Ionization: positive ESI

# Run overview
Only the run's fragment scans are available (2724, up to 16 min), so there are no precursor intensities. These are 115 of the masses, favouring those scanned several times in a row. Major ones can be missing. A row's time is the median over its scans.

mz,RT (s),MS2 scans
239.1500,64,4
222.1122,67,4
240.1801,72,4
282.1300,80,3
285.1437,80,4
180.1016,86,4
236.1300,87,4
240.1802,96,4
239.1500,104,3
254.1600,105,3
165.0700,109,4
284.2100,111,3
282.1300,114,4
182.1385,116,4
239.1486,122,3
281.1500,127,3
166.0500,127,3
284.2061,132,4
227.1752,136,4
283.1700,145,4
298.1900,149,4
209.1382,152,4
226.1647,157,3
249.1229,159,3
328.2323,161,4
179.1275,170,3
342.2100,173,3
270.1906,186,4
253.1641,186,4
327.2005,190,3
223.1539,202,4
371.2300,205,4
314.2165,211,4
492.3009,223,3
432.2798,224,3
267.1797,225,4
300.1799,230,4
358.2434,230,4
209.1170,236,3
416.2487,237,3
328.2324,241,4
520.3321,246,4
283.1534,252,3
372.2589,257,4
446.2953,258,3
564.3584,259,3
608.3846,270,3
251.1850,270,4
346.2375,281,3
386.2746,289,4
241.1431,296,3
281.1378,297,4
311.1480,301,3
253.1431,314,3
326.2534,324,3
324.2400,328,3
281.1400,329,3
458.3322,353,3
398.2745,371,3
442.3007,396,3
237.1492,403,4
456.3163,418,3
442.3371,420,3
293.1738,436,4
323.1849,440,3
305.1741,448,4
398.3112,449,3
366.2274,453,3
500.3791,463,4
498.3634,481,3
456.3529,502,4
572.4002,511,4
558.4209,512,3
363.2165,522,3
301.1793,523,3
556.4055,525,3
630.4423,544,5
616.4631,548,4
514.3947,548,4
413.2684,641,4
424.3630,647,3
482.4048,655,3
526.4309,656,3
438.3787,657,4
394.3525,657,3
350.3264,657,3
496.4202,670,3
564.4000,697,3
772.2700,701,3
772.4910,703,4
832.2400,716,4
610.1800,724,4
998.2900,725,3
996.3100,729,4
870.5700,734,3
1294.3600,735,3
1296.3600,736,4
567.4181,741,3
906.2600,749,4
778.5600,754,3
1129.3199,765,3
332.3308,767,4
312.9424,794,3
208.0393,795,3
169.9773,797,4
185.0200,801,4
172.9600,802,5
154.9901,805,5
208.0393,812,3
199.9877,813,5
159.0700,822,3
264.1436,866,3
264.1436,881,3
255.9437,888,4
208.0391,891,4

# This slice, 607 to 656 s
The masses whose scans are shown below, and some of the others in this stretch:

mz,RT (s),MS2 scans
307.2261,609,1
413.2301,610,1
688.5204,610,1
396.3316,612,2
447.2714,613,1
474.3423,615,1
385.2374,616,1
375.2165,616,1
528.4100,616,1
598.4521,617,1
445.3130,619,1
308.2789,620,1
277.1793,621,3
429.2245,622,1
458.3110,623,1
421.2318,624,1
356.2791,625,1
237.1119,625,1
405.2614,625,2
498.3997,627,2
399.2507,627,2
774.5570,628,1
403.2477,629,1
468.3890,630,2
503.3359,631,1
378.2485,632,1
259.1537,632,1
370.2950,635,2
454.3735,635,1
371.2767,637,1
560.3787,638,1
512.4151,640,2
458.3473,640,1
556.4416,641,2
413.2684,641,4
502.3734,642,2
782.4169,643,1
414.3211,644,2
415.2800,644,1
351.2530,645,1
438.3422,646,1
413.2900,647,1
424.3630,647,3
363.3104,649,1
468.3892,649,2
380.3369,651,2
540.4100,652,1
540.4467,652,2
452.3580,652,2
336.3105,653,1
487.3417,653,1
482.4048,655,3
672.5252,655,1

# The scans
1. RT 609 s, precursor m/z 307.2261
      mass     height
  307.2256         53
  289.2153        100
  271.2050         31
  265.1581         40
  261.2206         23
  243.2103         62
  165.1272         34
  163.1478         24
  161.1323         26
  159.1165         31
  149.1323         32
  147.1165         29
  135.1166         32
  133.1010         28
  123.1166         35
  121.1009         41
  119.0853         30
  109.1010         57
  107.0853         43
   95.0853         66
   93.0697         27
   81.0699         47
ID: Ion formula C19H31O3+; adduct and structure open.
Peak assignments:
81.0699 C6H9+
93.0697 C7H9+
95.0853 C7H11+
107.0853 C8H11+
109.1010 C8H13+ (loss of C11H18O3)
119.0853 C9H11+ (loss of C10H20O3)
123.1166 C9H15+ (loss of C10H16O3)
135.1166 C10H15+ (loss of C9H16O3)
149.1323 C11H17+ (loss of C8H14O3)
161.1323 C12H17+ (loss of C7H14O3)
163.1478 C12H19+ (loss of C7H12O3)
165.1272 C11H17O+ (loss of C8H14O2)
243.2103 C18H27+ (loss of CH2O2 + H2O)
261.2206 C18H29O+ (loss of CH2O2)
271.2050 C19H27O+ (loss of 2 H2O)
289.2153 C19H29O2+ (loss of H2O)
307.2256 C19H31O3+ (precursor)

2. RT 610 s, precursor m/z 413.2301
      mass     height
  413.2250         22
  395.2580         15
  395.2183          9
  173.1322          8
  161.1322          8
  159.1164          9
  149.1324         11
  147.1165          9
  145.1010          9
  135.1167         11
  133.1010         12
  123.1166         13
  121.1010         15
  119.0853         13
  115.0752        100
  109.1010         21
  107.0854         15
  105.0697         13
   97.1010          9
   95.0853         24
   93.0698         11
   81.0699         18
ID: Formula only (level 4): ion C25H33O5+; adduct uncertain.
Peak assignments:
81.0699 C6H9+
93.0698 C7H9+
95.0853 C7H11+
97.1010 C7H13+
105.0697 C8H9+
107.0854 C8H11+
109.1010 C8H13+
115.0752 C6H11O2+
119.0853 C9H11+
123.1166 C9H15+
135.1167 C10H15+
149.1324 C11H17+
161.1322 C12H17+
173.1322 C13H17+

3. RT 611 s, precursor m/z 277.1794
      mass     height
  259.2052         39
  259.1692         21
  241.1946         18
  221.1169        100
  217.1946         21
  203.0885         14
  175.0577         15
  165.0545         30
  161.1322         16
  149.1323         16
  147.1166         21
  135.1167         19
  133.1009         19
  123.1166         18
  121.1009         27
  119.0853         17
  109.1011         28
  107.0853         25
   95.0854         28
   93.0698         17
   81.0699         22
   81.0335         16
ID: C17H25O3+; most likely C17H24O3 as [M+H]+. No structure assigned.
Peak assignments:
81.0335 C5H5O+ (loss of C12H20O2)
81.0699 C6H9+ (loss of C11H16O3)
93.0698 C7H9+ (loss of C10H16O3)
95.0854 C7H11+ (loss of C10H14O3)
107.0853 C8H11+ (loss of C9H14O3)
109.1011 C8H13+ (loss of C9H12O3)
119.0853 C9H11+ (loss of C8H14O3)
123.1166 C9H15+ (loss of C8H10O3)
135.1167 C10H15+ (loss of C7H10O3)
149.1323 C11H17+ (loss of C6H8O3)
161.1322 C12H17+ (loss of C5H8O3)
165.0545 C9H9O3+ (loss of C8H16)
221.1169 C13H17O3+ (loss of C4H8)
259.1692 C17H23O2+ (loss of H2O)

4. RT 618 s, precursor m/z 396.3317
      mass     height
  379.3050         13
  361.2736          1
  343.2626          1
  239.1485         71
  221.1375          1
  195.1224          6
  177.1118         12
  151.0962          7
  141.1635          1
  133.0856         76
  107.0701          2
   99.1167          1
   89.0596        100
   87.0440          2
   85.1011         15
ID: Tentatively 2-[2-[2-[2-(2-decoxyethoxy)ethoxy]ethoxy]ethoxy]ethanol, CCCCCCCCCCOCCOCCOCCOCCOCCO or a related isomer (C20H42O6, [M+NH4]+).
Peak assignments:
85.1011 C6H13+
89.0596 C4H9O2+
151.0962 C6H15O4+
177.1118 C8H17O4+
195.1224 C8H19O5+
239.1485 C10H23O6+ (loss of C10H23N)
379.3050 C20H43O6+ (loss of NH3)

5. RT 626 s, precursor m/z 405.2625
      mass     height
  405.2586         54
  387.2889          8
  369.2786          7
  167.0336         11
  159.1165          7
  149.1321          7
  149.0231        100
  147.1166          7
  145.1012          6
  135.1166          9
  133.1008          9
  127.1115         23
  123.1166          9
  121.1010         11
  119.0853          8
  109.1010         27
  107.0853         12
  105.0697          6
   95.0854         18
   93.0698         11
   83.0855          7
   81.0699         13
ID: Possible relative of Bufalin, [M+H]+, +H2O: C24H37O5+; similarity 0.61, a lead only. Tentative formulas, best first: C24H37O5+ 0.63. Assuming C24H37O5+: fragments: 167.0336 C8H7O4+, 149.1321 C11H17+, 149.0231 C8H5O3+, 135.1166 C10H15+, 127.1115 C8H15O+, 123.1166 C9H15+, 119.0853 C9H11+, 109.1010 C8H13+, 107.0853 C8H11+, 105.0697 C8H9+, 95.0854 C7H11+, 93.0698 C7H9+, 83.0855 C6H11+, 81.0699 C6H9+.

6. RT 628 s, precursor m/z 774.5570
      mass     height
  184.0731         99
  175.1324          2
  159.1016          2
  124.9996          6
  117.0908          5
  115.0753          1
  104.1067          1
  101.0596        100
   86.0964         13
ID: Low-mass fragments fit 101.0596 C5H9O2+, 86.0964 C5H12N+.

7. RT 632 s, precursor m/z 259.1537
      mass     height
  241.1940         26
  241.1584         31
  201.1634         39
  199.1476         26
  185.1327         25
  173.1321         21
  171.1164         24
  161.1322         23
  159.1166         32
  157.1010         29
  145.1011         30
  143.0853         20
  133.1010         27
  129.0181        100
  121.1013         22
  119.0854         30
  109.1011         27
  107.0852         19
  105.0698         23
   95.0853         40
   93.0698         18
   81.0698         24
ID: Ion formula probably C13H23O5+.
Peak assignments:
81.0698 C6H9+ (loss of C7H14O5)
93.0698 C7H9+ (loss of C6H14O5)
95.0853 C7H11+ (loss of C6H12O5)
105.0698 C8H9+
107.0852 C8H11+ (loss of C5H12O5)
109.1011 C8H13+ (loss of C5H10O5)
119.0854 C9H11+
129.0181 C5H5O4+ (loss of C8H18O)
143.0853 C11H11+
157.1010 C12H13+
161.1322 C12H17+

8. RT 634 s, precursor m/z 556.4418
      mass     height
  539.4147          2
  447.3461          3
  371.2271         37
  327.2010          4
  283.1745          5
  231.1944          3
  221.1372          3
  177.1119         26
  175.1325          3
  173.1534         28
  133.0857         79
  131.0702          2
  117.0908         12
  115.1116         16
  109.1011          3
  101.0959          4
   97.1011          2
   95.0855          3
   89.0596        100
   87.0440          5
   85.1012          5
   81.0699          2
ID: [M+NH4]+ of C28H58O9; probably Octaethylene glycol monododecyl ether, CCCCCCCCCCCCOCCOCCOCCOCCOCCOCCOCCOCCO or a near isomer.
Peak assignments:
85.1012 C6H13+
87.0440 C4H7O2+
89.0596 C4H9O2+
115.1116 C7H15O+
117.0908 C6H13O2+
173.1534 C10H21O2+
177.1119 C8H17O4+
283.1745 C12H27O7+
371.2271 C16H35O9+ (loss of C12H27N)

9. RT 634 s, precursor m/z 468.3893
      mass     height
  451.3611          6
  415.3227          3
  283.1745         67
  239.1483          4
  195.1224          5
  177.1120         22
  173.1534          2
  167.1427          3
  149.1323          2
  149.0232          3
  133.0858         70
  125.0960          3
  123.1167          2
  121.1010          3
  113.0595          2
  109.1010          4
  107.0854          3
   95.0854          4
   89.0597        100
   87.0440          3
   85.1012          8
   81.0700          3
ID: C24H54NO7+; most likely C24H50O7 as [M+NH4]+. No structure assigned.
Peak assignments:
85.1012 C6H13+
95.0854 C7H11+
109.1010 C8H13+
195.1224 C8H19O5+
239.1483 C10H23O6+
283.1745 C12H27O7+ (loss of C12H27N)
451.3611 C24H51O7+ (loss of NH3)
Possible structures for C24H50O7 [M+NH4]+ (probability):
0.38 Hexaethylene glycol monododecyl ether, CCCCCCCCCCCCOCCOCCOCCOCCOCCOCCO
0.05 CCCCCCCCCCC(C)OCCOCCOCCOCCOCCOCCO (in silico)
0.57 something else

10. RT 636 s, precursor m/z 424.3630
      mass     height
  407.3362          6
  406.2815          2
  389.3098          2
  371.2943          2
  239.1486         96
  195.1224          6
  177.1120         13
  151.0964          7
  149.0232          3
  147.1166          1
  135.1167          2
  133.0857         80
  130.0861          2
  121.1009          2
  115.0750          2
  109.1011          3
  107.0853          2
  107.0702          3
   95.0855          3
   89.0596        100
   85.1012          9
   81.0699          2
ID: [M+NH4]+ of C22H46O6; probably Laureth-5, CCCCCCCCCCCCOCCOCCOCCOCCOCCO or a near isomer.
Peak assignments:
85.1012 C6H13+
151.0964 C6H15O4+
195.1224 C8H19O5+
239.1486 C10H23O6+ (loss of C12H27N)
407.3362 C22H47O6+ (loss of NH3)

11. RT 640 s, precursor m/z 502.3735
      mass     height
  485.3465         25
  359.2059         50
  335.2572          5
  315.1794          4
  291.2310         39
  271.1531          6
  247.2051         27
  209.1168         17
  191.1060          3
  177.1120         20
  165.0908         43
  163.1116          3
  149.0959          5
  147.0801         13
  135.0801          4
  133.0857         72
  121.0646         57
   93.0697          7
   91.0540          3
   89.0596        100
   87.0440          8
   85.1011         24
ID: C27H52NO7+; most likely C27H48O7 as [M+NH4]+. No structure assigned.
Peak assignments:
85.1011 C6H13+
87.0440 C4H7O2+
93.0697 C7H9+
121.0646 C8H9O+
147.0801 C10H11O+
149.0959 C10H13O+
165.0908 C10H13O2+
209.1168 C12H17O3+
247.2051 C17H27O+
271.1531 C14H23O5+
315.1794 C16H27O6+ (loss of C11H25NO)
359.2059 C18H31O7+ (loss of C9H21N)
485.3465 C27H49O7+ (loss of NH3)
Possible structures for C27H48O7 [M+NH4]+ (probability):
0.21 CCCCCCC(C)(C)c1ccc(OCCOCCOCCOCCOCCOCCO)cc1
0.14 CCCCCCCCCc1ccc(OCCOCCOCCOCCOCCOCCO)cc1
0.65 something else

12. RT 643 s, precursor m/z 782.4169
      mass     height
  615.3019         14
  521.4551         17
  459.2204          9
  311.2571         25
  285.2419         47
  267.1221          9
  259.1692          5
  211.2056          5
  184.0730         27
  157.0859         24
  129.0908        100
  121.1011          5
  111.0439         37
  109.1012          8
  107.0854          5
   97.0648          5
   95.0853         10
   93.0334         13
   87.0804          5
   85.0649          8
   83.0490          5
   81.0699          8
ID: Low-mass fragments fit 157.0859 C8H13O3+, 129.0908 C7H13O2+, 111.0439 C6H7O2+, 109.1012 C8H13+, 107.0854 C8H11+, 97.0648 C6H9O+, 95.0853 C7H11+, 93.0334 C6H5O+, 87.0804 C5H11O+, 85.0649 C5H9O+, 83.0490 C5H7O+, 81.0699 C6H9+.

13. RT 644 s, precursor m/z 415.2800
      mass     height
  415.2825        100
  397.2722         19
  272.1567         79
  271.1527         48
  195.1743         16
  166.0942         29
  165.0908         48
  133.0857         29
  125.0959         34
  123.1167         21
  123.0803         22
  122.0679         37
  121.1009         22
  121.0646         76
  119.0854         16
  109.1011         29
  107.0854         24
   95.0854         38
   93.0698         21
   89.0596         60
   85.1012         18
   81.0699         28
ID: Low-mass fragments fit 165.0908 C10H13O2+, 125.0959 C8H13O+, 123.1167 C9H15+, 123.0803 C8H11O+, 121.0646 C8H9O+, 119.0854 C9H11+, 109.1011 C8H13+, 107.0854 C8H11+, 95.0854 C7H11+, 93.0698 C7H9+, 89.0596 C4H9O2+, 85.1012 C6H13+, 81.0699 C6H9+.

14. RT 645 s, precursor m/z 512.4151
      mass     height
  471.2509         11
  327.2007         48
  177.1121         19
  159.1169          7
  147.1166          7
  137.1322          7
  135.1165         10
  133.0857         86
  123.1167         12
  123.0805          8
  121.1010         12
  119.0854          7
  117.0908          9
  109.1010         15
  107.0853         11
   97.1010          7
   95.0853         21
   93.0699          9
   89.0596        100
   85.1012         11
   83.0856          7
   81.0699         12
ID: Tentatively Dodecylheptaglycol, CCCCCCCCCCCCOCCOCCOCCOCCOCCOCCOCCO or a related isomer (C26H54O8, [M+NH4]+).
Peak assignments:
81.0699 C6H9+
83.0856 C6H11+
85.1012 C6H13+
89.0596 C4H9O2+
93.0699 C7H9+
95.0853 C7H11+
97.1010 C7H13+
107.0853 C8H11+
109.1010 C8H13+
117.0908 C6H13O2+
119.0854 C9H11+
123.0805 C8H11O+
123.1167 C9H15+
135.1165 C10H15+
137.1322 C10H17+
177.1121 C8H17O4+
327.2007 C14H31O8+ (loss of C12H27N)
Possible structures for C26H54O8 [M+NH4]+ (probability):
0.22 Dodecylheptaglycol, CCCCCCCCCCCCOCCOCCOCCOCCOCCOCCOCCO
0.78 something else

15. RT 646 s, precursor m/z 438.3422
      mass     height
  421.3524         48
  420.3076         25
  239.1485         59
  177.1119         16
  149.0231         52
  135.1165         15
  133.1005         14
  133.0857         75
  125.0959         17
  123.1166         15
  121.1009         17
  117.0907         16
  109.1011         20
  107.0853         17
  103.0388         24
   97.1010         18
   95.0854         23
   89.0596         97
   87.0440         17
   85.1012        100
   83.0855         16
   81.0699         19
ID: C22H48NO7+; most likely C22H44O7 as [M+NH4]+. No structure assigned. A better scan would help confirm this.
Peak assignments:
81.0699 C6H9+
83.0855 C6H11+
85.1012 C6H13+
87.0440 C4H7O2+
89.0596 C4H9O2+
95.0854 C7H11+
97.1010 C7H13+
103.0388 C4H7O3+
107.0853 C8H11+
109.1011 C8H13+
117.0907 C6H13O2+
123.1166 C9H15+
125.0959 C8H13O+
135.1165 C10H15+
177.1119 C8H17O4+
239.1485 C10H23O6+ (loss of C12H25NO)
Possible structures for C22H44O7 [M+NH4]+ (probability):
0.25 3,6,9,12,15-Pentaoxaheptacosanoicacid, CCCCCCCCCCCCOCCOCCOCCOCCOCC(=O)O
0.75 something else

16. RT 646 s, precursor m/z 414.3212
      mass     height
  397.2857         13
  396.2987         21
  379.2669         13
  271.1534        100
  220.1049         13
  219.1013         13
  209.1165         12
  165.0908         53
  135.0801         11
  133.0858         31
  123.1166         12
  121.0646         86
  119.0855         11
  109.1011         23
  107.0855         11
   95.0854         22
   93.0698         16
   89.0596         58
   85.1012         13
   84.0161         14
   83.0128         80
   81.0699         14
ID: Ion formula probably C23H44NO5+. A better scan would help confirm this.
Peak assignments:
81.0699 C6H9+
83.0128 C4H3O2+
85.1012 C6H13+
93.0698 C7H9+
95.0854 C7H11+
107.0855 C8H11+
109.1011 C8H13+
119.0855 C9H11+
121.0646 C8H9O+
123.1166 C9H15+
135.0801 C9H11O+
165.0908 C10H13O2+
209.1165 C12H17O3+
219.1013 C13H15O3+
271.1534 C14H23O5+ (loss of C9H21N)
Possible structures for C23H40O5 [M+NH4]+ (probability):
0.17 Pimilprost, CCCCC(C)CC(O)C=CC1C(O)CC2CC(CCOCC(=O)OC)CC21
0.83 something else

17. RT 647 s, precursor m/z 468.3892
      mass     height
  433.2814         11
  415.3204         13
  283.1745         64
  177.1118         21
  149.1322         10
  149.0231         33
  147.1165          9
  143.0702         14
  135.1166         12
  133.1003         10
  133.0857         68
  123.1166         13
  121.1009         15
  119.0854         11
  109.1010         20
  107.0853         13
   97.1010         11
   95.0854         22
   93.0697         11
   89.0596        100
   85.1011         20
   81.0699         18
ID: Ion formula probably C24H54NO7+.
Peak assignments:
81.0699 C6H9+
85.1011 C6H13+
93.0697 C7H9+
95.0854 C7H11+
97.1010 C7H13+
107.0853 C8H11+
109.1010 C8H13+
119.0854 C9H11+
123.1166 C9H15+
135.1166 C10H15+
143.0702 C7H11O3+
149.1322 C11H17+
283.1745 C12H27O7+ (loss of C12H27N)
Possible structures for C24H50O7 [M+NH4]+ (probability):
0.20 Hexaethylene glycol monododecyl ether, CCCCCCCCCCCCOCCOCCOCCOCCOCCOCCO
0.03 CC(C)CC(C)CC(OCCOCCOCCOCCOCCOCCO)C(C)(C)C
0.77 something else

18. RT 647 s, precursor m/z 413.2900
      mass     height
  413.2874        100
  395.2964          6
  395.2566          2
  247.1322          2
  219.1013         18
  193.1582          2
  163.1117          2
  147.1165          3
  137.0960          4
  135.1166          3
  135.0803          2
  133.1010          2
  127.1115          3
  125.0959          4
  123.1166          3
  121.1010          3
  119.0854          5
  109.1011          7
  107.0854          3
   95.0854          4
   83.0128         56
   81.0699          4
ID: Tentative formulas, best first: C23H41O6+ 0.58. If right, neutral C23H40O6, [M+H]+. Assuming C23H41O6+: fragments: 219.1013 C13H15O3+, 137.0960 C9H13O+, 135.1166 C10H15+, 127.1115 C8H15O+, 125.0959 C8H13O+, 123.1166 C9H15+, 119.0854 C9H11+, 109.1011 C8H13+, 107.0854 C8H11+, 95.0854 C7H11+, 83.0128 C4H3O2+, 81.0699 C6H9+.

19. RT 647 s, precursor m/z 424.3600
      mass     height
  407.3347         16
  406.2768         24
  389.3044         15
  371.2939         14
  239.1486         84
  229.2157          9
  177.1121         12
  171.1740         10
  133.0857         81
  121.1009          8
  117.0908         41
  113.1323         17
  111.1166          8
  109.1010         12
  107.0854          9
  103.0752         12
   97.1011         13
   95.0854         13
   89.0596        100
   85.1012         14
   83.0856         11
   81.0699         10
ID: Low-mass fragments fit 171.1740 C11H23O+, 117.0908 C6H13O2+, 113.1323 C8H17+, 111.1166 C8H15+, 109.1010 C8H13+, 107.0854 C8H11+, 103.0752 C5H11O2+, 97.1011 C7H13+, 95.0854 C7H11+, 89.0596 C4H9O2+, 85.1012 C6H13+, 83.0856 C6H11+, 81.0699 C6H9+.

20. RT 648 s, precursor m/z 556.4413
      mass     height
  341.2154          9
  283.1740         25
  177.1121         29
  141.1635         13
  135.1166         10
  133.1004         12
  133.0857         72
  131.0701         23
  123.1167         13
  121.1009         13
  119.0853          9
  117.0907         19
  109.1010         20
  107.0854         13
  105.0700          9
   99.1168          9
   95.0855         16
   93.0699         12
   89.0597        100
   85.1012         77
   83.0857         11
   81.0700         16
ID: Tentatively Octaethylene glycol monododecyl ether, CCCCCCCCCCCCOCCOCCOCCOCCOCCOCCOCCOCCO or a related isomer (C28H58O9, [M+NH4]+).
Peak assignments:
81.0700 C6H9+
83.0857 C6H11+
85.1012 C6H13+
89.0597 C4H9O2+
93.0699 C7H9+
95.0855 C7H11+
99.1168 C7H15+
105.0700 C8H9+
107.0854 C8H11+
109.1010 C8H13+
117.0907 C6H13O2+
119.0853 C9H11+
123.1167 C9H15+
131.0701 C6H11O3+
135.1166 C10H15+
141.1635 C10H21+
177.1121 C8H17O4+
283.1740 C12H27O7+
341.2154 C15H33O8+

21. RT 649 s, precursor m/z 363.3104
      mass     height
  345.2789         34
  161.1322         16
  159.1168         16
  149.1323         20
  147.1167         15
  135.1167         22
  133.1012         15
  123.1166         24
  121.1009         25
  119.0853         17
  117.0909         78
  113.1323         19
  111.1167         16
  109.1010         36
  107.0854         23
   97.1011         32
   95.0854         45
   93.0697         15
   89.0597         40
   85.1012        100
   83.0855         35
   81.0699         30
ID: C20H43O5+; most likely C20H42O5 as [M+H]+. No structure assigned.
Peak assignments:
81.0699 C6H9+
83.0855 C6H11+
85.1012 C6H13+
93.0697 C7H9+
95.0854 C7H11+
97.1011 C7H13+
107.0854 C8H11+
109.1010 C8H13+
111.1167 C8H15+
113.1323 C8H17+
117.0909 C6H13O2+
119.0853 C9H11+
123.1166 C9H15+
135.1167 C10H15+
149.1323 C11H17+
161.1322 C12H17+

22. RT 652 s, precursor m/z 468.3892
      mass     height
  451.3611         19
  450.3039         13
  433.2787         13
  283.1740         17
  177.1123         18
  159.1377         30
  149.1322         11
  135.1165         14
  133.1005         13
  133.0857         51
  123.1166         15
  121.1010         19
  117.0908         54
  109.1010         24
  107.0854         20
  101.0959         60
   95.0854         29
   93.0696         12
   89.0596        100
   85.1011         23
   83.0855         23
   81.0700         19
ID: C24H54NO7+; most likely C24H50O7 as [M+NH4]+. No structure assigned. A better scan would help confirm this.
Peak assignments:
81.0700 C6H9+
83.0855 C6H11+
85.1011 C6H13+
93.0696 C7H9+
95.0854 C7H11+
101.0959 C6H13O+
107.0854 C8H11+
109.1010 C8H13+
117.0908 C6H13O2+
123.1166 C9H15+
135.1165 C10H15+
149.1322 C11H17+
159.1377 C9H19O2+
283.1740 C12H27O7+ (loss of C12H27N)
451.3611 C24H51O7+ (loss of NH3)
Possible structures for C24H50O7 [M+NH4]+ (probability):
0.13 CCCCCCCCCCOCC(C)OCC(C)OCCOCCOCCOCCO (in silico)
0.87 something else

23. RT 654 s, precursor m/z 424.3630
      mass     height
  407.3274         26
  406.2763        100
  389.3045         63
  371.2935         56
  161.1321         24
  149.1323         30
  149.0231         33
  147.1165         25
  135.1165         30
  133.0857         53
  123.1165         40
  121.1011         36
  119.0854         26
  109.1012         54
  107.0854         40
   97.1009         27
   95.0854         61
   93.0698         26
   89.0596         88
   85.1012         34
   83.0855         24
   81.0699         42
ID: Ion formula C22H50NO6+; adduct and structure open. A better scan would help confirm this.
Peak assignments:
81.0699 C6H9+
83.0855 C6H11+
85.1012 C6H13+
93.0698 C7H9+
95.0854 C7H11+
97.1009 C7H13+
107.0854 C8H11+
109.1012 C8H13+
119.0854 C9H11+
123.1165 C9H15+
135.1165 C10H15+
149.1323 C11H17+
161.1321 C12H17+

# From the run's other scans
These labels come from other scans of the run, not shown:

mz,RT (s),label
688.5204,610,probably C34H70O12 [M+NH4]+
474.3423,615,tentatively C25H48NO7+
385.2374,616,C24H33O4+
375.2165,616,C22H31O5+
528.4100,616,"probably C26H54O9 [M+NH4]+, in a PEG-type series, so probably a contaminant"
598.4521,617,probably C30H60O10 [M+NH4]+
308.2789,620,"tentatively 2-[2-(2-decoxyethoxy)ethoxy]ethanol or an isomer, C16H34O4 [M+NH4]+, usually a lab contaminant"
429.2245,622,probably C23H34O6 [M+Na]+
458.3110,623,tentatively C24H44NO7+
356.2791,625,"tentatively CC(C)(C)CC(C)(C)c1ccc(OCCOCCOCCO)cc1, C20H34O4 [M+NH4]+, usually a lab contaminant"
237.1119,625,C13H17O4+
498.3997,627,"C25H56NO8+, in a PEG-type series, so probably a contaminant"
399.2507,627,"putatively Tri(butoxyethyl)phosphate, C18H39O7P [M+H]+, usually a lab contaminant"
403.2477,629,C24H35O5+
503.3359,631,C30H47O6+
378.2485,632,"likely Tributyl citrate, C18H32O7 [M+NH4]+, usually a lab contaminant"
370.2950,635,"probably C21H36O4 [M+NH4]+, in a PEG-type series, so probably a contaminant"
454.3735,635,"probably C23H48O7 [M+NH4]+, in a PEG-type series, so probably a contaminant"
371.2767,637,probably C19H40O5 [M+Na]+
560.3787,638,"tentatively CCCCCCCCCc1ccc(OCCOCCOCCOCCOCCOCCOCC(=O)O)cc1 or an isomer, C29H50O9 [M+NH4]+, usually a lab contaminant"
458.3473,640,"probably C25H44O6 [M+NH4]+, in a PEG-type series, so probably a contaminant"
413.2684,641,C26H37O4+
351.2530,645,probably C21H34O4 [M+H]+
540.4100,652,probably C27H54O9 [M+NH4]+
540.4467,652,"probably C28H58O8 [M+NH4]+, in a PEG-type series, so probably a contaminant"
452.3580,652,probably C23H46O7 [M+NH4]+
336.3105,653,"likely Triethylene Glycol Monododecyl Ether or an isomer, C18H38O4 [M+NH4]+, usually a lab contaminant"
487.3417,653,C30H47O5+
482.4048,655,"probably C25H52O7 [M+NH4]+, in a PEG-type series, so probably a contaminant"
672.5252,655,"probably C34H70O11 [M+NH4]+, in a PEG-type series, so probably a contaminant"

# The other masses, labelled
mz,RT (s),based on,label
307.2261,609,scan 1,C19H31O3+
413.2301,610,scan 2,C25H33O5+
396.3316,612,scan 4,"tentatively 2-[2-[2-[2-(2-decoxyethoxy)ethoxy]ethoxy]ethoxy]ethanol or an isomer, C20H42O6 [M+NH4]+, usually a lab contaminant"
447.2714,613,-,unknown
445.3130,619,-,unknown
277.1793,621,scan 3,probably C17H24O3 [M+H]+
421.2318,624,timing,"probably [M+Na]+ of the molecule that gives 399.2507 (putatively Tri(butoxyethyl)phosphate), usually a lab contaminant"
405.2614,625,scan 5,unknown
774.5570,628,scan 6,unknown
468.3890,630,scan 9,"probably C24H50O7 [M+NH4]+, in a PEG-type series, so probably a contaminant"
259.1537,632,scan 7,tentatively C13H23O5+
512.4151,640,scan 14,"tentatively Dodecylheptaglycol or an isomer, C26H54O8 [M+NH4]+, usually a lab contaminant"
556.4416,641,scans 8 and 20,"likely Octaethylene glycol monododecyl ether or an isomer, C28H58O9 [M+NH4]+, usually a lab contaminant"
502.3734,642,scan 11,"probably C27H48O7 [M+NH4]+, in a PEG-type series, so probably a contaminant"
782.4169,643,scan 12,unknown
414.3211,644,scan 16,"tentatively C23H44NO5+, in a PEG-type series, so probably a contaminant"
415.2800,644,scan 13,unknown
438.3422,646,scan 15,probably C22H44O7 [M+NH4]+
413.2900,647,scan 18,unknown
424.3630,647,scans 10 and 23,"likely Laureth-5 or an isomer, C22H46O6 [M+NH4]+, usually a lab contaminant"
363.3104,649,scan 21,probably C20H42O5 [M+H]+
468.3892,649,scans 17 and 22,"probably C24H50O7 [M+NH4]+, in a PEG-type series, so probably a contaminant"
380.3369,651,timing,probably [M+NH4]+ of the molecule that gives 363.3104 (C20H42O5)

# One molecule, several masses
- At 627 s, 2 masses probably come from one molecule, putatively Tri(butoxyethyl)phosphate (C18H39O7P), usually a lab contaminant: 399.2507 [M+H]+ and 421.2318 [M+Na]+.
- At 649 s, 2 masses probably come from one molecule, C20H42O5: 363.3104 [M+H]+ and 380.3369 [M+NH4]+.